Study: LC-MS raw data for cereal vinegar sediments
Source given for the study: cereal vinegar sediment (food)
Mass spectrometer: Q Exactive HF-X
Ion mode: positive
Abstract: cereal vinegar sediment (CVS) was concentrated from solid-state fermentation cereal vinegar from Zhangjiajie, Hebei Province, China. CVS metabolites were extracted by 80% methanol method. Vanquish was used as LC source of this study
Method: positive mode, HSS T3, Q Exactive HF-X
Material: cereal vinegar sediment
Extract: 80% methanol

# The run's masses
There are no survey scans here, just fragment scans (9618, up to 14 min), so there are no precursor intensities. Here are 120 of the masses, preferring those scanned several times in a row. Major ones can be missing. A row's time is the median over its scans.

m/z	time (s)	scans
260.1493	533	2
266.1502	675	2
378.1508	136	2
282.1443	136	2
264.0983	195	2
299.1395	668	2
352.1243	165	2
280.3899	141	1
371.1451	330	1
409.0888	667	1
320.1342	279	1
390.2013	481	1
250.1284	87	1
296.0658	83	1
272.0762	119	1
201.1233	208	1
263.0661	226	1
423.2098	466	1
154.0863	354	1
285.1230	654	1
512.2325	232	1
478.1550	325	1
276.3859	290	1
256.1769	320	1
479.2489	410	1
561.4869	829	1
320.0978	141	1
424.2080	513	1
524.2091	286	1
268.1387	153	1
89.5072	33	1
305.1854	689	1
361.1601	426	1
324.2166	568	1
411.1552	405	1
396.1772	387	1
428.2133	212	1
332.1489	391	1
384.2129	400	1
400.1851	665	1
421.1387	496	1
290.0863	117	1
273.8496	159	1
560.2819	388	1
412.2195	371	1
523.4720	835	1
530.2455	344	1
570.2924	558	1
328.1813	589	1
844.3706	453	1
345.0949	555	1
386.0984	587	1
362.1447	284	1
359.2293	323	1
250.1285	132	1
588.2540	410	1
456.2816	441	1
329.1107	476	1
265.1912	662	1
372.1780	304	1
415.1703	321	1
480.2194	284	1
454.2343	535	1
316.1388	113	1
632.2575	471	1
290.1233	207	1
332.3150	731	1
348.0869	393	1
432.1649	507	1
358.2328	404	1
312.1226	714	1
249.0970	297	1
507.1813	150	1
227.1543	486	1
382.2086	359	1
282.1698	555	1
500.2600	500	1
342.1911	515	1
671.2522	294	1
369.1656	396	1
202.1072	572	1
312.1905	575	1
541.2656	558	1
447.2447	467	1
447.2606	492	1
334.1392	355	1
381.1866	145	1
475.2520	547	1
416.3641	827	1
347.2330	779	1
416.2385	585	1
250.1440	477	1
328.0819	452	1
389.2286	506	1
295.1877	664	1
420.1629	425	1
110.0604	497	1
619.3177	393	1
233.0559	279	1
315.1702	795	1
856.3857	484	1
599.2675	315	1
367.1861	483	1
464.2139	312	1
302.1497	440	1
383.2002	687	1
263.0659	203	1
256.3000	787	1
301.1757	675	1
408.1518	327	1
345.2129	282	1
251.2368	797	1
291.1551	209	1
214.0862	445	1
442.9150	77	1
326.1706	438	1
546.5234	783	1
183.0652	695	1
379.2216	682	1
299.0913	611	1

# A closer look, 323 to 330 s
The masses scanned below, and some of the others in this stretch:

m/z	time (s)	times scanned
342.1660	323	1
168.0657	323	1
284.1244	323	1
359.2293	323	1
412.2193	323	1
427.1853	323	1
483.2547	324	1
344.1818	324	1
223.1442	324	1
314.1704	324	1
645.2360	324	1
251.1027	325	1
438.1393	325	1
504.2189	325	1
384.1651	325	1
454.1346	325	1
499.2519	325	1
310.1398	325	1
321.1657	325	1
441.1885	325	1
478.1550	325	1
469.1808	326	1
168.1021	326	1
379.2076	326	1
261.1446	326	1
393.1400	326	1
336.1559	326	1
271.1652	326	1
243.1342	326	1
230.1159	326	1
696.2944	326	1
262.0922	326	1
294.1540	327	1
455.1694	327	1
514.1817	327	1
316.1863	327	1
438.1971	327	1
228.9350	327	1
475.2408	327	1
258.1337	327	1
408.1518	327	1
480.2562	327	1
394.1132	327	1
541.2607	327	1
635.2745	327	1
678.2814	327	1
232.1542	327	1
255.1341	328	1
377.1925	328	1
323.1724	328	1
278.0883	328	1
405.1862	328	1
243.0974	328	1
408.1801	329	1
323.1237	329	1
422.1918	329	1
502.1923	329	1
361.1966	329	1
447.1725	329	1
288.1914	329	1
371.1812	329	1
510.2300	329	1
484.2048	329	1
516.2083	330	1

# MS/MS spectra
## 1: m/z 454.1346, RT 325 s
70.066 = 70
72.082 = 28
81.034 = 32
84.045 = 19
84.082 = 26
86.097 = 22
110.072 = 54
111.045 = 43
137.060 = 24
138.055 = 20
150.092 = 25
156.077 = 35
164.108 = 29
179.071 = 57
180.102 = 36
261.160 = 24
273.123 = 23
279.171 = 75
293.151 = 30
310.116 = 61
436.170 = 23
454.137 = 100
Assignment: Fragments with one fitting formula: 164.108 C10H14NO+, 156.077 C6H10N3O2+, 150.092 C9H12NO+, 138.055 C7H8NO2+, 111.045 C6H7O2+, 110.072 C5H8N3+, 86.097 C5H12N+, 84.082 C5H10N+, 84.045 C4H6NO+, 81.034 C5H5O+, 72.082 C4H10N+, 70.066 C4H8N+. Formula: undetermined. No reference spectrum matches.

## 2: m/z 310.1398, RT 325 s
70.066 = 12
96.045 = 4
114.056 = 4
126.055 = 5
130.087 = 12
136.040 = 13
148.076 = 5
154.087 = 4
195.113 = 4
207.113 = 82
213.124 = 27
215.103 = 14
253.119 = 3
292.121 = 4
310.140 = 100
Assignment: The ion is C14H20N3O5+.
Peaks:
- 70.066 C4H8N+
- 96.045 C5H6NO+
- 114.056 C5H8NO2+ (loss of C9H12N2O3)
- 126.055 C6H8NO2+ (loss of C8H12N2O3)
- 130.087 C6H12NO2+ (loss of C8H8N2O3)
- 136.040 C7H6NO2+ (loss of C7H14N2O3)
- 148.076 C9H10NO+ (loss of C5H10N2O4)
- 154.087 C8H12NO2+ (loss of C6H8N2O3)
- 195.113 C10H15N2O2+ (loss of C4H5NO3)
- 207.113 C11H15N2O2+ (loss of C3H5NO3)
- 213.124 C10H17N2O3+ (loss of C4H3NO2)
- 215.103 C9H15N2O4+ (loss of C5H5NO)
- 253.119 C12H17N2O4+ (loss of C2H3NO)
- 310.140 C14H20N3O5+ precursor

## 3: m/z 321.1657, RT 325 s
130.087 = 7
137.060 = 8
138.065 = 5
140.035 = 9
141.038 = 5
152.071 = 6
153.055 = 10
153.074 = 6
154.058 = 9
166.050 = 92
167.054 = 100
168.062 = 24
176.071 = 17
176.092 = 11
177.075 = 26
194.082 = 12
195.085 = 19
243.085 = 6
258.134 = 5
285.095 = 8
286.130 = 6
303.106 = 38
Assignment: Best ion formula, uncertain: C13H25N2O7+. Another ion of the same compound would help confirm this.

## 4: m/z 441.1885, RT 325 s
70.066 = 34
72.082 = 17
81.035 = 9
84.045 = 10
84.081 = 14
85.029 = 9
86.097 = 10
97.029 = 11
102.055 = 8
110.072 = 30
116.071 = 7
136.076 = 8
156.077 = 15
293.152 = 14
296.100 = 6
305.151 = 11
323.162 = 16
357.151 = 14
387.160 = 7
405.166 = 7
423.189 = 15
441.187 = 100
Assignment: Fragments with one fitting formula: 156.077 C6H10N3O2+, 116.071 C5H10NO2+, 110.072 C5H8N3+, 102.055 C4H8NO2+, 97.029 C5H5O2+, 86.097 C5H12N+, 85.029 C4H5O2+, 84.081 C5H10N+, 84.045 C4H6NO+, 81.035 C5H5O+, 72.082 C4H10N+, 70.066 C4H8N+. Formula: undetermined. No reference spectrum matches.

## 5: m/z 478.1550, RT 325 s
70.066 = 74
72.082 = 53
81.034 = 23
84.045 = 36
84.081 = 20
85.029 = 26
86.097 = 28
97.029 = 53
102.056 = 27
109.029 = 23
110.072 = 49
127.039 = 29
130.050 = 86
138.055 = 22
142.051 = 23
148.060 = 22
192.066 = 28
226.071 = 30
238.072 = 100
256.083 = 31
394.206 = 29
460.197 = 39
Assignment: Best ion formula, uncertain: C19H28NO13+.
Peaks:
- 70.066 C4H8N+
- 72.082 C4H10N+
- 81.034 C5H5O+
- 84.045 C4H6NO+
- 84.081 C5H10N+
- 85.029 C4H5O2+
- 86.097 C5H12N+
- 97.029 C5H5O2+
- 102.056 C4H8NO2+
- 109.029 C6H5O2+
- 127.039 C6H7O3+
- 130.050 C5H8NO3+
- 138.055 C7H8NO2+
- 142.051 C6H8NO3+
- 148.060 C5H10NO4+
- 192.066 C10H10NO3+
- 226.071 C10H12NO5+
- 238.072 C11H12NO5+
- 256.083 C11H14NO6+

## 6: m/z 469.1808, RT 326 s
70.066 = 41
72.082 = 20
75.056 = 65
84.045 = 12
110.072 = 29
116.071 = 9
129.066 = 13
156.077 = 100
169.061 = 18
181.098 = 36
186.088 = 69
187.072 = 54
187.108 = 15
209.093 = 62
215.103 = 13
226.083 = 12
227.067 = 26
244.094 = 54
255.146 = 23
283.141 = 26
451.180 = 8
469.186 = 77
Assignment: Fragments with one fitting formula: 169.061 C7H9N2O3+, 156.077 C6H10N3O2+, 129.066 C5H9N2O2+, 116.071 C5H10NO2+, 110.072 C5H8N3+, 84.045 C4H6NO+, 75.056 C2H7N2O+, 72.082 C4H10N+, 70.066 C4H8N+. Formula: undetermined. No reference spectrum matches.

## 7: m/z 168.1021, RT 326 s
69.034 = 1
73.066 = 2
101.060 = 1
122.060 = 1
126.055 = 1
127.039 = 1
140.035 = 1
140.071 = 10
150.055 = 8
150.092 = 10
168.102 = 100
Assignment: The ion is C9H14NO2+.
Peaks:
- 69.034 C4H5O+ (loss of C5H9NO)
- 73.066 C4H9O+ (loss of C5H5NO)
- 101.060 C5H9O2+ (loss of C4H5N)
- 122.060 C7H8NO+ (loss of C2H6O)
- 126.055 C6H8NO2+ (loss of C3H6)
- 140.071 C7H10NO2+ (loss of C2H4)
- 150.092 C9H12NO+ (loss of H2O)
- 168.102 C9H14NO2+ precursor
Structure candidates for C9H13NO2 [M+H]+, most likely first:
- 4-(3-hydroxypropylamino)phenol, OCCCNc1ccc(O)cc1, p=0.24
- pyrithyldione, CCC1(CC)C(=O)C=CN=C1O, p=0.13
- not listed, p=0.63

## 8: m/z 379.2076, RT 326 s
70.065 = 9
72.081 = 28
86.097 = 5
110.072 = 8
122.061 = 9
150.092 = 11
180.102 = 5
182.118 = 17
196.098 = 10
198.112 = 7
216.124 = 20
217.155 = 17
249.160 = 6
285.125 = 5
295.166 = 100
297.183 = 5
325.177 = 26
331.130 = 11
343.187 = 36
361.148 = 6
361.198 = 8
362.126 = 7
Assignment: Ion C16H31N2O8+, likely [M+H]+ of C16H30N2O8; structure open.
Peaks:
- 70.065 C4H8N+
- 72.081 C4H10N+
- 86.097 C5H12N+
- 122.061 C7H8NO+
- 150.092 C9H12NO+
- 180.102 C10H14NO2+
- 182.118 C10H16NO2+ (loss of C6H15NO6)
- 196.098 C10H14NO3+
- 198.112 C10H16NO3+ (loss of C6H15NO5)
- 216.124 C10H18NO4+ (loss of C6H13NO4)
- 217.155 C10H21N2O3+ (loss of C6H10O5)
- 295.166 C15H23N2O4+
- 297.183 C15H25N2O4+
- 325.177 C16H25N2O5+ (loss of 3 H2O)
- 343.187 C16H27N2O6+ (loss of 2 H2O)
- 361.198 C16H29N2O7+ (loss of H2O)

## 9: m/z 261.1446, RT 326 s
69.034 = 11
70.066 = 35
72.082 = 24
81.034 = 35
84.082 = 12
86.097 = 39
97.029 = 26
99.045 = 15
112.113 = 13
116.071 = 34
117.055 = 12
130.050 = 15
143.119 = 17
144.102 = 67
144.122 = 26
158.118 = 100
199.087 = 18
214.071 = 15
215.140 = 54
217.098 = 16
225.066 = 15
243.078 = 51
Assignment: Ion C11H21N2O5+, likely [M+H]+ of C11H20N2O5; structure open. Class: Carboxylic acids and derivatives.
Peaks:
- 69.034 C4H5O+ (loss of C7H16N2O4)
- 70.066 C4H8N+ (loss of C7H13NO5)
- 72.082 C4H10N+ (loss of C7H11NO5)
- 81.034 C5H5O+ (loss of C6H16N2O4)
- 84.082 C5H10N+ (loss of C6H11NO5)
- 86.097 C5H12N+ (loss of C6H9NO5)
- 97.029 C5H5O2+ (loss of C6H16N2O3)
- 99.045 C5H7O2+ (loss of C6H14N2O3)
- 112.113 C7H14N+ (loss of C4H7NO5)
- 116.071 C5H10NO2+ (loss of C6H11NO3)
- 117.055 C5H9O3+ (loss of C6H12N2O2)
- 130.050 C5H8NO3+ (loss of C6H13NO2)
- 143.119 C7H15N2O+ (loss of C4H6O4)
- 144.102 C7H14NO2+ (loss of C4H7NO3)
- 158.118 C8H16NO2+ (loss of C3H5NO3)
- 215.140 C10H19N2O3+ (loss of CH2O2)

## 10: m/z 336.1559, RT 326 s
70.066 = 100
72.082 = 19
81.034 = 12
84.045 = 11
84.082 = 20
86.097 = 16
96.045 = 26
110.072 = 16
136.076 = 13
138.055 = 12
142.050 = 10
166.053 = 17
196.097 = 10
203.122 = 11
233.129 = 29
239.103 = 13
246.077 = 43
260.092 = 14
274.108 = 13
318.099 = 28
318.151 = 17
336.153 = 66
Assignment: Formula candidates: C16H22N3O5+ 0.64. Top candidate: [M+H]+ of C16H21N3O5. Assuming C16H22N3O5+: fragments: 274.108 C15H16NO4+, 260.092 C14H14NO4+, 246.077 C13H12NO4+, 233.129 C13H17N2O2+, 196.097 C10H14NO3+, 142.050 C6H8NO3+, 138.055 C7H8NO2+, 136.076 C8H10NO+, 110.072 C5H8N3+, 96.045 C5H6NO+, 86.097 C5H12N+, 84.082 C5H10N+, 84.045 C4H6NO+, 81.034 C5H5O+, 72.082 C4H10N+, 70.066 C4H8N+. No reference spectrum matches.

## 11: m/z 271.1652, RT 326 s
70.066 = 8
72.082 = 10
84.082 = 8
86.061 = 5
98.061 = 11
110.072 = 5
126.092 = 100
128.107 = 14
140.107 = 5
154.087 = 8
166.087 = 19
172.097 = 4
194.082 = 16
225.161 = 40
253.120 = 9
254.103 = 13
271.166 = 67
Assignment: The ion is C13H23N2O4+.
Peaks:
- 70.066 C4H8N+
- 72.082 C4H10N+ (loss of C9H13NO4)
- 84.082 C5H10N+ (loss of C8H13NO4)
- 86.061 C4H8NO+ (loss of C9H15NO3)
- 98.061 C5H8NO+ (loss of C8H15NO3)
- 126.092 C7H12NO+ (loss of C6H11NO3)
- 128.107 C7H14NO+ (loss of C6H9NO3)
- 140.107 C8H14NO+ (loss of C5H9NO3)
- 154.087 C8H12NO2+ (loss of C5H11NO2)
- 166.087 C9H12NO2+ (loss of C4H11NO2)
- 172.097 C8H14NO3+ (loss of C5H9NO)
- 194.082 C10H12NO3+
- 225.161 C12H21N2O2+ (loss of CH2O2)
- 271.166 C13H23N2O4+ precursor

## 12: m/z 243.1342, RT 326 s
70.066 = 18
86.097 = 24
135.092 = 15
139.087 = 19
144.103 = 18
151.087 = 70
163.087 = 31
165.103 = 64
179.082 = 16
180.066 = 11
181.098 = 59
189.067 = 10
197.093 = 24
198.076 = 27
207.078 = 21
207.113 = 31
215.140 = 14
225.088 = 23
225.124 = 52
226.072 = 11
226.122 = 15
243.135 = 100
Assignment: The ion is C11H19N2O4+.
Peaks:
- 70.066 C4H8N+ (loss of C7H11NO4)
- 86.097 C5H12N+ (loss of C6H7NO4)
- 135.092 C8H11N2+ (loss of C3H8O4)
- 139.087 C7H11N2O+ (loss of C4H8O3)
- 144.103 C7H14NO2+ (loss of C4H5NO2)
- 151.087 C8H11N2O+ (loss of C3H8O3)
- 163.087 C9H11N2O+
- 165.103 C9H13N2O+ (loss of C2H6O3)
- 179.082 C9H11N2O2+
- 180.066 C9H10NO3+
- 181.098 C9H13N2O2+ (loss of C2H6O2)
- 197.093 C9H13N2O3+ (loss of C2H6O)
- 198.076 C9H12NO4+ (loss of C2H7N)
- 207.113 C11H15N2O2+ (loss of 2 H2O)
- 215.140 C10H19N2O3+ (loss of CO)
- 225.124 C11H17N2O3+ (loss of H2O)
- 243.135 C11H19N2O4+ precursor

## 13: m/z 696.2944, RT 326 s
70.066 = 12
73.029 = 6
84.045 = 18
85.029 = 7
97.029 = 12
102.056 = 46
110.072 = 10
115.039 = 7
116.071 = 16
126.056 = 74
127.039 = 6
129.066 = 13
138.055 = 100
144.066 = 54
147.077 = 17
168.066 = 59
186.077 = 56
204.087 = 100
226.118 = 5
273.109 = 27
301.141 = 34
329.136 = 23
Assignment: The ion is C27H46N5O16+. Class: Saccharolipids.
Peaks:
- 70.066 C4H8N+
- 73.029 C3H5O2+
- 84.045 C4H6NO+
- 85.029 C4H5O2+
- 97.029 C5H5O2+
- 102.056 C4H8NO2+
- 110.072 C5H8N3+
- 115.039 C5H7O3+
- 116.071 C5H10NO2+
- 126.056 C6H8NO2+
- 127.039 C6H7O3+
- 129.066 C5H9N2O2+
- 138.055 C7H8NO2+
- 144.066 C6H10NO3+
- 147.077 C5H11N2O3+
- 168.066 C8H10NO3+
- 186.077 C8H12NO4+
- 204.087 C8H14NO5+
- 273.109 C11H17N2O6+
- 301.141 C13H21N2O6+
- 329.136 C14H21N2O7+

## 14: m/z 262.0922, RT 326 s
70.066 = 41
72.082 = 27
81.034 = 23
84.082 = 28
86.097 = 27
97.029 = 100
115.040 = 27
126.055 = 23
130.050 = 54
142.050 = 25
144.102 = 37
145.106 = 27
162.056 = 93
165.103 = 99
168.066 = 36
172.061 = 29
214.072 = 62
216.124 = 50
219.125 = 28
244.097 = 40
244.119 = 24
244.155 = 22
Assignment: Best ion formula, uncertain: C10H16NO7+.
Peaks:
- 70.066 C4H8N+ (loss of C6H8O7)
- 72.082 C4H10N+ (loss of C6H6O7)
- 81.034 C5H5O+ (loss of C5H11NO6)
- 84.082 C5H10N+ (loss of C5H6O7)
- 86.097 C5H12N+ (loss of C5H4O7)
- 97.029 C5H5O2+ (loss of C5H11NO5)
- 115.040 C5H7O3+ (loss of C5H9NO4)
- 126.055 C6H8NO2+ (loss of C4H8O5)
- 130.050 C5H8NO3+ (loss of C5H8O4)
- 142.050 C6H8NO3+ (loss of C4H8O4)
- 144.102 C7H14NO2+ (loss of C3H2O5)
- 162.056 C9H8NO2+
- 168.066 C8H10NO3+ (loss of C2H6O4)
- 172.061 C7H10NO4+ (loss of C3H6O3)
- 214.072 C9H12NO5+ (loss of CH4O2)

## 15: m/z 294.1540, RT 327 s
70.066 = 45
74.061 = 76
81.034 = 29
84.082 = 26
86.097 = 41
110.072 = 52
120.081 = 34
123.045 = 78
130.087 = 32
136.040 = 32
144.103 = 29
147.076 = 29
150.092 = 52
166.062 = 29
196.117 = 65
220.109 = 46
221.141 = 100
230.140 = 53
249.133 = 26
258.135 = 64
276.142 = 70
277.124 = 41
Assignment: Ion C12H24NO7+, likely [M+H]+ of C12H23NO7; structure open.
Peaks:
- 70.066 C4H8N+
- 74.061 C3H8NO+
- 81.034 C5H5O+
- 84.082 C5H10N+
- 86.097 C5H12N+
- 120.081 C8H10N+
- 123.045 C7H7O2+
- 130.087 C6H12NO2+ (loss of C6H12O5)
- 136.040 C7H6NO2+
- 144.103 C7H14NO2+ (loss of C5H10O5)
- 150.092 C9H12NO+
- 166.062 C9H10O3+•
- 230.140 C11H20NO4+ (loss of CH2O2 + H2O)
- 258.135 C12H20NO5+ (loss of 2 H2O)

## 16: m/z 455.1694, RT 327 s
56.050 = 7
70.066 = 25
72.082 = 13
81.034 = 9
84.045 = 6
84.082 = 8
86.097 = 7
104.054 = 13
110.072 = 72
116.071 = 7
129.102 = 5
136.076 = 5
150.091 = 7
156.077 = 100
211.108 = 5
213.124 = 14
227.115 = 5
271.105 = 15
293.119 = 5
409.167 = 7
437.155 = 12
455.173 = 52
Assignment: Fragments with one fitting formula: 156.077 C6H10N3O2+, 116.071 C5H10NO2+, 110.072 C5H8N3+, 86.097 C5H12N+, 84.082 C5H10N+, 81.034 C5H5O+, 72.082 C4H10N+, 70.066 C4H8N+. Formula: undetermined. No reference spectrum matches.

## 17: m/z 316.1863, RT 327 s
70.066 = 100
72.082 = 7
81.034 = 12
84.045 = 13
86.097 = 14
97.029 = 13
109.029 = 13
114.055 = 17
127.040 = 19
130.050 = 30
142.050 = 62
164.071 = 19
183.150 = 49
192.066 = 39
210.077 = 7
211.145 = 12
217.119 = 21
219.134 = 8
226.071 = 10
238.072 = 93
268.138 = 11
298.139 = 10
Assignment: The ion is C14H26N3O5+. Another ion of the same compound would help confirm this.
Peaks:
- 70.066 C4H8N+
- 72.082 C4H10N+
- 81.034 C5H5O+
- 84.045 C4H6NO+
- 86.097 C5H12N+
- 97.029 C5H5O2+
- 109.029 C6H5O2+
- 114.055 C5H8NO2+
- 127.040 C6H7O3+ (loss of C8H19N3O2)
- 130.050 C5H8NO3+ (loss of C9H18N2O2)
- 142.050 C6H8NO3+ (loss of C8H18N2O2)
- 164.071 C9H10NO2+
- 183.150 C10H19N2O+ (loss of C4H7NO4)
- 211.145 C11H19N2O2+ (loss of C3H7NO3)
- 217.119 C9H17N2O4+ (loss of C5H9NO)
- 219.134 C9H19N2O4+ (loss of C5H7NO)

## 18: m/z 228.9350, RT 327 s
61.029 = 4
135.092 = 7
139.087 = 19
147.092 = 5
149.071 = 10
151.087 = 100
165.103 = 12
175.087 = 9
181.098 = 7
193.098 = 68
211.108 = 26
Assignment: Formula: undetermined. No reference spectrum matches.

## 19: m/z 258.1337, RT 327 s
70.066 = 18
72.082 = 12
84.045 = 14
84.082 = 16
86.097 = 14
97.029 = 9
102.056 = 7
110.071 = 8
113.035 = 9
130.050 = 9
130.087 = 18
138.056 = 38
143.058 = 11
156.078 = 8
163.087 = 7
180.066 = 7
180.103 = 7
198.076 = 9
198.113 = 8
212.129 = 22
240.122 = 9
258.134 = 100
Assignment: Best ion formula, uncertain: C12H20NO5+.
Peaks:
- 70.066 C4H8N+ (loss of C8H12O5)
- 72.082 C4H10N+ (loss of C8H10O5)
- 84.045 C4H6NO+ (loss of C8H14O4)
- 84.082 C5H10N+ (loss of C7H10O5)
- 86.097 C5H12N+ (loss of C7H8O5)
- 97.029 C5H5O2+ (loss of C7H15NO3)
- 102.056 C4H8NO2+ (loss of C8H12O3)
- 130.050 C5H8NO3+ (loss of C7H12O2)
- 130.087 C6H12NO2+ (loss of C6H8O3)
- 138.056 C7H8NO2+ (loss of C5H12O3)
- 180.066 C9H10NO3+
- 180.103 C10H14NO2+ (loss of C2H6O3)
- 198.076 C9H12NO4+ (loss of C3H8O)
- 198.113 C10H16NO3+ (loss of C2H4O2)
- 212.129 C11H18NO3+ (loss of CH2O2)
- 258.134 C12H20NO5+ precursor

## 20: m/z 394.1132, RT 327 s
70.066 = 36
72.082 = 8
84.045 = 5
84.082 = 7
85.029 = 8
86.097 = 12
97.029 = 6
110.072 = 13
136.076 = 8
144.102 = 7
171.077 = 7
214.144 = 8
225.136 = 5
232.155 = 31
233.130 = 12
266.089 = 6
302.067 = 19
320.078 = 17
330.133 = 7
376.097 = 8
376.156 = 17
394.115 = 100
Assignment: Fragments with one fitting formula: 171.077 C7H11N2O3+, 144.102 C7H14NO2+, 136.076 C8H10NO+, 110.072 C5H8N3+, 97.029 C5H5O2+, 86.097 C5H12N+, 85.029 C4H5O2+, 84.082 C5H10N+, 84.045 C4H6NO+, 72.082 C4H10N+, 70.066 C4H8N+. Formula: undetermined. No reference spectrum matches.

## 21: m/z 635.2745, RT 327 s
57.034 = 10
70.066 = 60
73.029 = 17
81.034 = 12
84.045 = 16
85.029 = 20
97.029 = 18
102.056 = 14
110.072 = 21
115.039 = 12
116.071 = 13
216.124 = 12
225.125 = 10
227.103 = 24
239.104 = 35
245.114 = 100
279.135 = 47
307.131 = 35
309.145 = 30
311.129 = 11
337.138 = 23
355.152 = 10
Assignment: Fragments with one fitting formula: 116.071 C5H10NO2+, 115.039 C5H7O3+, 110.072 C5H8N3+, 102.056 C4H8NO2+, 97.029 C5H5O2+, 85.029 C4H5O2+, 84.045 C4H6NO+, 81.034 C5H5O+, 73.029 C3H5O2+, 70.066 C4H8N+. Formula: undetermined. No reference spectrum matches.

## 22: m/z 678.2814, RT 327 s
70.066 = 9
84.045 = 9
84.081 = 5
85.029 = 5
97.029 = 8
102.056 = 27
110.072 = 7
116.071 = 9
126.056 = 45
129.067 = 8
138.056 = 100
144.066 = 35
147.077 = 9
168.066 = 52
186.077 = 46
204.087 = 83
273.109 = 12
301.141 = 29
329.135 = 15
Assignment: The ion is C27H44N5O15+.
Peaks:
- 70.066 C4H8N+
- 84.045 C4H6NO+
- 84.081 C5H10N+
- 85.029 C4H5O2+
- 97.029 C5H5O2+
- 102.056 C4H8NO2+
- 110.072 C5H8N3+
- 116.071 C5H10NO2+
- 126.056 C6H8NO2+
- 129.067 C5H9N2O2+
- 138.056 C7H8NO2+
- 144.066 C6H10NO3+
- 147.077 C5H11N2O3+
- 168.066 C8H10NO3+
- 186.077 C8H12NO4+
- 204.087 C8H14NO5+
- 273.109 C11H17N2O6+
- 301.141 C13H21N2O6+

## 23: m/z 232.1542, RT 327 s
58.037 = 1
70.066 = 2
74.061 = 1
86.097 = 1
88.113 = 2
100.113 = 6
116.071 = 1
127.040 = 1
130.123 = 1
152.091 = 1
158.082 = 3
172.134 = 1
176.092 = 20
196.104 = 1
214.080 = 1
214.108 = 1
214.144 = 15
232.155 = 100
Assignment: The ion is C11H22NO4+.
Peaks:
- 70.066 C4H8N+ (loss of C7H14O4)
- 74.061 C3H8NO+ (loss of C8H14O3)
- 86.097 C5H12N+ (loss of C6H10O4)
- 88.113 C5H14N+ (loss of C6H8O4)
- 100.113 C6H14N+ (loss of C5H8O4)
- 116.071 C5H10NO2+ (loss of C6H12O2)
- 127.040 C6H7O3+
- 130.123 C7H16NO+ (loss of C4H6O3)
- 158.082 C7H12NO3+ (loss of C4H10O)
- 172.134 C9H18NO2+ (loss of C2H4O2)
- 176.092 C7H14NO4+ (loss of C4H8)
- 214.144 C11H20NO3+ (loss of H2O)
- 232.155 C11H22NO4+ precursor

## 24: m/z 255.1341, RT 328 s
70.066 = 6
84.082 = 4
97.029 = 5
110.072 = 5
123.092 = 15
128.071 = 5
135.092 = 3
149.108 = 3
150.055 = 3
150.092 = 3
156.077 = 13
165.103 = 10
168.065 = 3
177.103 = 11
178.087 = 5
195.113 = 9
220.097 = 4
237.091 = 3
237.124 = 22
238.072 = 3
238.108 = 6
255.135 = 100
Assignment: Best ion formula, uncertain: C12H19N2O4+.
Peaks:
- 70.066 C4H8N+ (loss of C8H11NO4)
- 84.082 C5H10N+ (loss of C7H9NO4)
- 97.029 C5H5O2+ (loss of C7H14N2O2)
- 123.092 C7H11N2+ (loss of C5H8O4)
- 128.071 C6H10NO2+ (loss of C6H9NO2)
- 135.092 C8H11N2+ (loss of C4H8O4)
- 149.108 C9H13N2+ (loss of C3H6O4)
- 150.055 C8H8NO2+ (loss of C4H11NO2)
- 150.092 C9H12NO+ (loss of C3H7NO3)
- 165.103 C9H13N2O+ (loss of C3H6O3)
- 177.103 C10H13N2O+ (loss of C2H6O3)
- 178.087 C10H12NO2+ (loss of C2H7NO2)
- 195.113 C10H15N2O2+ (loss of C2H4O2)
- 220.097 C12H14NO3+ (loss of H2O + NH3)
- 237.124 C12H17N2O3+ (loss of H2O)
- 238.108 C12H16NO4+ (loss of NH3)
- 255.135 C12H19N2O4+ precursor

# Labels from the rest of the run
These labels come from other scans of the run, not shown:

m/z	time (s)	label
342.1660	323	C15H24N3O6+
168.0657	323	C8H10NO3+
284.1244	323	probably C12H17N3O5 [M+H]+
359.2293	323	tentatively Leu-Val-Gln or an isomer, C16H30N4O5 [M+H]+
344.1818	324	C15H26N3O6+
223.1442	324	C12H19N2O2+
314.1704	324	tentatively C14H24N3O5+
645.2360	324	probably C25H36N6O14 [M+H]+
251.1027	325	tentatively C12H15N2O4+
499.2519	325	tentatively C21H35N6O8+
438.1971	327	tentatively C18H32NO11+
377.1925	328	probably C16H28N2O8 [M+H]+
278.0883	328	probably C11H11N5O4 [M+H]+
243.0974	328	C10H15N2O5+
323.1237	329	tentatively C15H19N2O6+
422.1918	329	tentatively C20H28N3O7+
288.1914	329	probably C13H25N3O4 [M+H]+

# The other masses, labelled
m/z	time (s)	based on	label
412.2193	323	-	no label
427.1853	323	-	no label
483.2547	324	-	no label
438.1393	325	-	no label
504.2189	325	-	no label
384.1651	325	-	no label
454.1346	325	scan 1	no label
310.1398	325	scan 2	C14H20N3O5+
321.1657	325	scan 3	tentatively C13H25N2O7+
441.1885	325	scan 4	no label
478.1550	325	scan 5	tentatively C19H28NO13+
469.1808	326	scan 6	no label
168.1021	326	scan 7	C9H14NO2+
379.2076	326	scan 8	probably C16H30N2O8 [M+H]+
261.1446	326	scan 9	probably C11H20N2O5 [M+H]+
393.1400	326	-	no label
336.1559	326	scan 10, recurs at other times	no label (perhaps background, or a peak's tail)
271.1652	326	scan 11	C13H23N2O4+
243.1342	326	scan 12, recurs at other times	C11H19N2O4+ (perhaps background, or a peak's tail)
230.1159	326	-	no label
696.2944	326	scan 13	C27H46N5O16+
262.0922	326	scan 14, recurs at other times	tentatively C10H16NO7+ (perhaps background, or a peak's tail)
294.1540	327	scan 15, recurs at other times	probably C12H23NO7 [M+H]+ (perhaps background, or a peak's tail)
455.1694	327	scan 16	no label
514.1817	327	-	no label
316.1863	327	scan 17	probably C14H26N3O5+
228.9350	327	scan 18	no label
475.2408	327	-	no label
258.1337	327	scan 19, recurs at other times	tentatively C12H20NO5+ (perhaps background, or a peak's tail)
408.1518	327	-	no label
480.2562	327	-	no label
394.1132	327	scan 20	no label
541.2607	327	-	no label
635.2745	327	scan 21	no label
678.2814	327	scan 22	C27H44N5O15+
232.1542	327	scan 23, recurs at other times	C11H22NO4+ (perhaps background, or a peak's tail)
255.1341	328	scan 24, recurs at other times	tentatively C12H19N2O4+ (perhaps background, or a peak's tail)
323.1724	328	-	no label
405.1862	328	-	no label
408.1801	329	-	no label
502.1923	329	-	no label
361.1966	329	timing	probably [M+H-H2O]+ of the molecule that gives 379.2076 (C16H30N2O8)
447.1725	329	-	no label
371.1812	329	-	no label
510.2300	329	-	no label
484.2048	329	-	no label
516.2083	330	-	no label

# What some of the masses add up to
- At 326 s, 2 masses probably come from one molecule, C16H30N2O8: 379.2076 [M+H]+ and 361.1966 [M+H-H2O]+.